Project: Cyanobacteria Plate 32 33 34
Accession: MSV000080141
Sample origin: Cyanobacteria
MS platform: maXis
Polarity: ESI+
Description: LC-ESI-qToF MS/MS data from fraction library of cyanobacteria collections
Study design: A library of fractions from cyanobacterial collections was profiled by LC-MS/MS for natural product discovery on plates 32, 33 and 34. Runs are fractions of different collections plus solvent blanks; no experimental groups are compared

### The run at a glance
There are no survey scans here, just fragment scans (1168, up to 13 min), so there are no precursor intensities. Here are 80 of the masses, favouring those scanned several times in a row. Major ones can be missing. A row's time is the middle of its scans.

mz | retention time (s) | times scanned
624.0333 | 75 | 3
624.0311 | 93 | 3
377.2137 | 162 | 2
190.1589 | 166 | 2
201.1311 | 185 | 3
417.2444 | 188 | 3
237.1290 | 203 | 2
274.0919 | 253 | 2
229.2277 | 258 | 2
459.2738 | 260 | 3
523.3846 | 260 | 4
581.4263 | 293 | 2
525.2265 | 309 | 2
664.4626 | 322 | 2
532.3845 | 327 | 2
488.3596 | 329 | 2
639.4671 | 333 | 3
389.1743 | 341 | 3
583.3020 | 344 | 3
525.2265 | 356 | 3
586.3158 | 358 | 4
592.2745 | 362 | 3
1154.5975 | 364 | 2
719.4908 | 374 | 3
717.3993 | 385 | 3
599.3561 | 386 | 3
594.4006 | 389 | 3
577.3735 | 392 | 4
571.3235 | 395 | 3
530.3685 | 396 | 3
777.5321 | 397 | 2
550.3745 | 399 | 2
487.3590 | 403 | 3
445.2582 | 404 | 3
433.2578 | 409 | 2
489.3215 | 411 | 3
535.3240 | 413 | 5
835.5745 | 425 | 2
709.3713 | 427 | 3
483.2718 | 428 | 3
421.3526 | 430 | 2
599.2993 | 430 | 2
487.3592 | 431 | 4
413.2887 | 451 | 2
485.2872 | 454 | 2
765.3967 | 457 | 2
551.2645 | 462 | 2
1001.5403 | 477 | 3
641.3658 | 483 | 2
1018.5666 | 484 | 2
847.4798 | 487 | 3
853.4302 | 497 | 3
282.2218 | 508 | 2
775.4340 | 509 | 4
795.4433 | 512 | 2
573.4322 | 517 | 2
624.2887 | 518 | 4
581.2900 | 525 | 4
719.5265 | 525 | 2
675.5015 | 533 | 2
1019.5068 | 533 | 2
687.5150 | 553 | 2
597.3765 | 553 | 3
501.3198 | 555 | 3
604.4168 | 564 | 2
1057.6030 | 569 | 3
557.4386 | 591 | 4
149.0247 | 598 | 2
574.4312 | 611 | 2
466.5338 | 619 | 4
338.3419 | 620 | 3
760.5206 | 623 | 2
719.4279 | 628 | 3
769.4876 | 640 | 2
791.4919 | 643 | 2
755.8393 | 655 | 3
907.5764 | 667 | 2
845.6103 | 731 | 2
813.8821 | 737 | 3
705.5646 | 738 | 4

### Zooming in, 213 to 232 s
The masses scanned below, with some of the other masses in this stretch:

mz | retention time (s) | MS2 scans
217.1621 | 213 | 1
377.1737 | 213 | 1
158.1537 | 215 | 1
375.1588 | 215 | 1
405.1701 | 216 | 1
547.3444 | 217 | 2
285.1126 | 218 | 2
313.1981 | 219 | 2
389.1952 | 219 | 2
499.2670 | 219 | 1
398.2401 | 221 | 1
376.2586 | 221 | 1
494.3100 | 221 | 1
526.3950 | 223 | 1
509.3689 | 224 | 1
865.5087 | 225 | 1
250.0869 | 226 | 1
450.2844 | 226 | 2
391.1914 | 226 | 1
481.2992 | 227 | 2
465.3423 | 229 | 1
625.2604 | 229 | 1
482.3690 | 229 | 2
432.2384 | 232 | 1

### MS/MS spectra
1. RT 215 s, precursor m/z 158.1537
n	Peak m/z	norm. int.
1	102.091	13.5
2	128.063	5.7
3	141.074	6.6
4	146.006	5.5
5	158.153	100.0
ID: C9H20NO+; most likely C9H19NO as [M+H]+. No structure assigned.

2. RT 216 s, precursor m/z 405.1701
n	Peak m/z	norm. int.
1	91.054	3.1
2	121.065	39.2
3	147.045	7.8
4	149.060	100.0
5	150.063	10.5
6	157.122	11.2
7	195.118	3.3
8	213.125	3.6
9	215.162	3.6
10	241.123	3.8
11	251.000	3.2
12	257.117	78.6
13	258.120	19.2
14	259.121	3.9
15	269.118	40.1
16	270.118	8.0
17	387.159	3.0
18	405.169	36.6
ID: No confident formula. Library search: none.

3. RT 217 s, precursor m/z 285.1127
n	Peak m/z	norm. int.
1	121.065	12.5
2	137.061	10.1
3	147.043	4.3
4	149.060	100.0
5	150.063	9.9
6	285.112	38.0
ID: The ion is C17H17O4+. (p = 1.00).
Peak assignments:
  121.065 C8H9O+
  137.061 C8H9O2+
  147.043 C9H7O2+
  149.060 C9H9O2+
  285.112 C17H17O4+ precursor

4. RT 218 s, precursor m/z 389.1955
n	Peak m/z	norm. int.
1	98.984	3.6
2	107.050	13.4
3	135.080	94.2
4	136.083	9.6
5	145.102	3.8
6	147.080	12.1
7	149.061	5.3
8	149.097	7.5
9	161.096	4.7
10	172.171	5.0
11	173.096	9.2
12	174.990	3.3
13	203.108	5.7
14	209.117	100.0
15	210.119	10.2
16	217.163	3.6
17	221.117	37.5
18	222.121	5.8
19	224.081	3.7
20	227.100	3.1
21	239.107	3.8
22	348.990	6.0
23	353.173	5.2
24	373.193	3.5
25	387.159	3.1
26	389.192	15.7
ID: C22H29O6+; most likely C22H28O6 as [M+H]+. No structure assigned. (p = 0.94). Likely class: Benzene and substituted derivatives.
Peak assignments:
  107.050 C7H7O+
  147.080 C10H11O+
  149.097 C10H13O+
  161.096 C11H13O+
  173.096 C12H13O+
  209.117 C12H17O3+
  221.117 C13H17O3+
  353.173 C22H25O4+ loss of 2 H2O
  389.192 C22H29O6+ precursor

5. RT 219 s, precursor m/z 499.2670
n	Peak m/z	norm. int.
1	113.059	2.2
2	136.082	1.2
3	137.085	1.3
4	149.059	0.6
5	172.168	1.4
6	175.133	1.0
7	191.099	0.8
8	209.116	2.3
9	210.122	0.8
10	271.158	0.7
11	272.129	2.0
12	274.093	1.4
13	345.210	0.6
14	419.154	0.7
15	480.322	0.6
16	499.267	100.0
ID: The ion is C27H40NaO7+. Another ion of the same compound would help confirm this.

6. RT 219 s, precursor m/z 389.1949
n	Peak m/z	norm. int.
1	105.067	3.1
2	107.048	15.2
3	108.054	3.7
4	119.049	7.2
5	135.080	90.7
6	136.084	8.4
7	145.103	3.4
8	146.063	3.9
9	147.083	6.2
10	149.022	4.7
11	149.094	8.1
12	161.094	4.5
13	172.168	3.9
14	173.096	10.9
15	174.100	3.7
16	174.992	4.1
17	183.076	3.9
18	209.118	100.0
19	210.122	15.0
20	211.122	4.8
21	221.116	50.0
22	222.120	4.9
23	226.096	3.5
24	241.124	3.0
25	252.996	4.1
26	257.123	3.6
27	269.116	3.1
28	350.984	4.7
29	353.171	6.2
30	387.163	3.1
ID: Tentative composition C20H30NaO6+. This scan alone may not settle the call. (p = 0.62).
Peak assignments:
  119.049 C8H7O+
  149.022 C8H5O3+
  149.094 C8H14NaO+
  161.094 C9H14NaO+
  173.096 C12H13O+
  209.118 C12H17O3+
  221.116 C13H17O3+

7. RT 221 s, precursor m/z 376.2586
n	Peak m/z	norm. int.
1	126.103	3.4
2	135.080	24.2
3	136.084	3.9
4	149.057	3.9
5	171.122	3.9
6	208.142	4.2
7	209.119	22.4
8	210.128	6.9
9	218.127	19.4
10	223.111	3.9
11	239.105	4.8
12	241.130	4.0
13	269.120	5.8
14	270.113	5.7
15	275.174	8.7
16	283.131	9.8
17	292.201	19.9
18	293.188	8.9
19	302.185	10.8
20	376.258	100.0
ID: The ion is C21H34N3O3+. This scan alone may not settle the call.

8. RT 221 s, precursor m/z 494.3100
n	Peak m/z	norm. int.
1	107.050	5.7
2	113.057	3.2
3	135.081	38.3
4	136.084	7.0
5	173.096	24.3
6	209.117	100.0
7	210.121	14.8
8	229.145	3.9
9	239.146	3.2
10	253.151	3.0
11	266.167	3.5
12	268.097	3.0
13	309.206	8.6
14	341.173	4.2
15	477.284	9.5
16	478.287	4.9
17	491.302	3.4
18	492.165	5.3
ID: Likely CCCCOCCOCC(O)COc1ccc(C(C)(C)c2ccc(OCC(O)CO)cc2)cc1 (C27H40O7, [M+NH4]+). (p = 0.76). Likely class: Benzene and substituted derivatives.
Peak assignments:
  107.050 C7H7O+
  173.096 C12H13O+
  209.117 C12H17O3+ from *C(C)(C)c1ccc(OCC(O)CO)cc1
  309.206 C18H29O4+
  477.284 C27H41O7+ loss of NH3
Structure candidates for C27H40O7 [M+NH4]+, most likely first:
  0.76 CCCCOCCOCC(O)COc1ccc(C(C)(C)c2ccc(OCC(O)CO)cc2)cc1
  0.24 none of these

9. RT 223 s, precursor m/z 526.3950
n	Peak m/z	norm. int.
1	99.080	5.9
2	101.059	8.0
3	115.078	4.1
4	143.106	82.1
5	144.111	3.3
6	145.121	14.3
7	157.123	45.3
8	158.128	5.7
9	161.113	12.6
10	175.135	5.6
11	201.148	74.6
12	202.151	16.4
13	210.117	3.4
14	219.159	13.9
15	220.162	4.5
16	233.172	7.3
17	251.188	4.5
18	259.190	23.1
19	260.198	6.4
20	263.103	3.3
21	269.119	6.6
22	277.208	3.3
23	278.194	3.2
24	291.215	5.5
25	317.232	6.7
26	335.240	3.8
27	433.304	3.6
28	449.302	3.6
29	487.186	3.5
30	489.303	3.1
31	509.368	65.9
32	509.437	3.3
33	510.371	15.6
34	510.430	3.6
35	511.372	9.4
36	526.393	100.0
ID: Losses from the precursor: NH3 to 509.368. Small ions: 157.123 C9H17O2+. Ranked ion formulas (unconfirmed): C30H53N3NaO3+, score 0.10. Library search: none.

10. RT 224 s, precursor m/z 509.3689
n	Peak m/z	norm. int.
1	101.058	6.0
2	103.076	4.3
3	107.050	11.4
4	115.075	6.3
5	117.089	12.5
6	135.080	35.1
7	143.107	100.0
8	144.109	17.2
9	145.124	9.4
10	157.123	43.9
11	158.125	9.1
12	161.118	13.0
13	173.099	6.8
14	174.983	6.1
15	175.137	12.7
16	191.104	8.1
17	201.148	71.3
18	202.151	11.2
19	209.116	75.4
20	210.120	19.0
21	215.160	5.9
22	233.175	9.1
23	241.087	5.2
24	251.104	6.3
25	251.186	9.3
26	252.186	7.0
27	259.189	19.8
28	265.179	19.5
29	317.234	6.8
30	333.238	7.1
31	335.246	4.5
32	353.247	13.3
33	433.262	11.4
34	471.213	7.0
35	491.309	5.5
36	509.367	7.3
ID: Small ions: 161.118 C8H17O3+, 157.123 C9H17O2+, 107.050 C7H7O+. No confident formula. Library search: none.

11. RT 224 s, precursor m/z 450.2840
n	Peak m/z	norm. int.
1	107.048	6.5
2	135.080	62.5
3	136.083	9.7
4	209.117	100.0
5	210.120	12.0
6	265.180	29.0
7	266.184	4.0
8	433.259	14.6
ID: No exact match. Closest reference: Bisphenol A bis(2,3-dihydroxypropyl) ether, CC(C)(c1ccc(OCC(O)CO)cc1)c1ccc(OCC(O)CO)cc1 ([M+NH4]+ 394.2224), shifted by +56.0626 (+C4H8). Formula C25H36O6, [M+NH4]+. The scaffold is a hypothesis.
Peak assignments:
  107.048 C7H7O+
  209.117 C12H17O3+
  265.180 C16H25O3+
  433.259 C25H37O6+ loss of NH3

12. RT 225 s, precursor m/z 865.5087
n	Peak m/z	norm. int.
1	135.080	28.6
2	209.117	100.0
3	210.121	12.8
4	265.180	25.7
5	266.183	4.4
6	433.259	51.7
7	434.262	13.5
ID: Comes out with scan 11, and together they fit one molecule, C25H36O6, as [M+NH4]+ there and [2M+H]+ here. That would make the ion C50H73O12+.
Peak assignments:
  209.117 C12H17O3+
  265.180 C16H25O3+
  433.259 C25H37O6+

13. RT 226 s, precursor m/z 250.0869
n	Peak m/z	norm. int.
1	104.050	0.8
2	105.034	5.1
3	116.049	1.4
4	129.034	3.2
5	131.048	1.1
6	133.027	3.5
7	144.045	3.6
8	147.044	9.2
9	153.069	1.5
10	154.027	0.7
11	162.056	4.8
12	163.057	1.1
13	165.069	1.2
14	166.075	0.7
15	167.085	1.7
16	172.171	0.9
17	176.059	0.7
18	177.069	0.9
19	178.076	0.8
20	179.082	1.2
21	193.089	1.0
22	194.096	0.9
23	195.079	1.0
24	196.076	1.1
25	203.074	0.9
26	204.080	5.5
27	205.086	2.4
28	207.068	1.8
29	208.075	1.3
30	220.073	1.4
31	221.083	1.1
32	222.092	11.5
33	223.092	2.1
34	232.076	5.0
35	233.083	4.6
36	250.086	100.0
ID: C16H11NO2, [M+H]+, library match (level 2). SMILES c1cccc2c1C(=O)CC(=Nc1ccccc1)C2=O Stereochemistry is not determined.
Peak assignments:
  104.050 C7H6N+
  105.034 C7H5O+ benzoyl
  116.049 C8H6N+
  129.034 C9H5O+
  144.045 C9H6NO+
  147.044 C9H7O2+
  153.069 C12H9+ loss of C4H3NO2
  162.056 C9H8NO2+ loss of C7H4
  165.069 C13H9+ loss of C3H3NO2
  167.085 C13H11+ loss of C3HNO2
  177.069 C14H9+ loss of C2H3NO2
  194.096 C14H12N+ loss of C2O2
  195.079 C14H11O+ loss of C2HNO
  196.076 C13H10NO+ loss of C3H2O
  204.080 C15H10N+ loss of CH2O2
  207.068 C14H9NO+•
  208.075 C14H10NO+ loss of C2H2O
  222.092 C15H12NO+ loss of CO
  232.076 C16H10NO+ loss of H2O
  233.083 C16H11NO+•
  250.086 C16H12NO2+ precursor

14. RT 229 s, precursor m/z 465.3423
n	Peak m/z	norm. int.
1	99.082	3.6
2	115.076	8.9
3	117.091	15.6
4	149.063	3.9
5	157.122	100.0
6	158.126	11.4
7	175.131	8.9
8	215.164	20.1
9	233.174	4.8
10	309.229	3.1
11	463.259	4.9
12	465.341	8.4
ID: The ion is C24H49O8+. Another ion of the same compound would help confirm this. (p = 0.96).
Peak assignments:
  115.076 C6H11O2+
  117.091 C6H13O2+
  157.122 C9H17O2+
  215.164 C12H23O3+
  233.174 C12H25O4+
  465.341 C24H49O8+ precursor

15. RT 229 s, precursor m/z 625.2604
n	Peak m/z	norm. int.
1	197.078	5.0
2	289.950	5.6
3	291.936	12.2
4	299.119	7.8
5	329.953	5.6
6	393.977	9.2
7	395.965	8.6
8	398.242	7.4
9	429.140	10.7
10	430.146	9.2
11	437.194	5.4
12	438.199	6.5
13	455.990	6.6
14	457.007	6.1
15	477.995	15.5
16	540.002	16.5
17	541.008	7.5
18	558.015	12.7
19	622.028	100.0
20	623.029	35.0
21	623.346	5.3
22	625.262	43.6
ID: Tentative composition C36H37N2O8+. Some main peaks are unassigned, so the spectrum may be mixed.

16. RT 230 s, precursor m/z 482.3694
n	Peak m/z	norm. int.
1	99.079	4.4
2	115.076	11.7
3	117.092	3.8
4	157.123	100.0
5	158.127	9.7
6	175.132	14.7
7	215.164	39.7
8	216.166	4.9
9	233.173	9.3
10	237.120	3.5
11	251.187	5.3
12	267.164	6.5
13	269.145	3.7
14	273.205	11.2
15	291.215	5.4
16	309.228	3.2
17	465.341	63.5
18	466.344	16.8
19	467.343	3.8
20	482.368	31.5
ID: C24H52NO8+; most likely C24H48O8 as [M+NH4]+. No structure assigned. (p = 0.96).
Peak assignments:
  99.079 C6H11O+
  115.076 C6H11O2+
  157.123 C9H17O2+
  175.132 C9H19O3+
  215.164 C12H23O3+
  233.173 C12H25O4+
  251.187 C12H27O5+
  291.215 C15H31O5+
  465.341 C24H49O8+ loss of NH3
  482.368 C24H52NO8+ precursor
Structure candidates for C24H48O8 [M+NH4]+, most likely first:
  0.10 CCC(C)(C)C(=O)OCCCOCCCOCCCOCCCOCCCOCCCO
  0.09 C=CCOCC(C)OCC(C)OCC(C)OCC(C)OCC(C)OCC(C)OCC(C)O (in silico)
  0.81 none of these

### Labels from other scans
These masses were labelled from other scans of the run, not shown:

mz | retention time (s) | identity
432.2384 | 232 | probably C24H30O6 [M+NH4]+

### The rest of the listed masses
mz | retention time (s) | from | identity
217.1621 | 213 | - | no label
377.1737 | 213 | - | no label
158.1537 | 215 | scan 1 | probably C9H19NO [M+H]+
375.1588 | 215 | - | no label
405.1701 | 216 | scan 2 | no label
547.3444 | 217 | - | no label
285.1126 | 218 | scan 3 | C17H17O4+
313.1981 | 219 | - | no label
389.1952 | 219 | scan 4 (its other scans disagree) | probably C22H28O6 [M+H]+
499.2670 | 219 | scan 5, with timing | probably [M+Na]+ of the molecule that gives 494.3100 (C27H40O7), usually a lab contaminant
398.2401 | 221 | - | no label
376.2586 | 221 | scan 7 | probably C21H34N3O3+
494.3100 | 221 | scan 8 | likely CCCCOCCOCC(O)COc1ccc(C(C)(C)c2ccc(OCC(O)CO)cc2)cc1, C27H40O7 [M+NH4]+, usually a lab contaminant
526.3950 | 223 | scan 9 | no label
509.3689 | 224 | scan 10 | no label
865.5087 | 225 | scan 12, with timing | probably [2M+H]+ of the molecule that gives 450.2844 (C25H36O6)
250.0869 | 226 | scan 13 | putatively O=C1CC(=Nc2ccccc2)C(=O)c2ccccc21, C16H11NO2 [M+H]+
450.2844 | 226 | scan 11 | probably C25H36O6 [M+NH4]+
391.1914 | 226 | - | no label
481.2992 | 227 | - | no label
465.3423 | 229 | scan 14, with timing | probably [M+H]+ of the molecule that gives 482.3690 (C24H48O8)
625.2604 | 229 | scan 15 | tentatively C36H37N2O8+ (the spectrum may be mixed)
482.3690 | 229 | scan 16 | probably C24H48O8 [M+NH4]+

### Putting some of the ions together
- At 221 s, 2 masses probably come from one molecule, likely CCCCOCCOCC(O)COc1ccc(C(C)(C)c2ccc(OCC(O)CO)cc2)cc1 (C27H40O7), usually a lab contaminant: 494.3100 [M+NH4]+ and 499.2670 [M+Na]+.
- At 226 s, 2 masses probably come from one molecule, C25H36O6: 450.2844 [M+NH4]+ and 865.5087 [2M+H]+.
- At 229 s, 2 masses probably come from one molecule, C24H48O8: 482.3690 [M+NH4]+ and 465.3423 [M+H]+.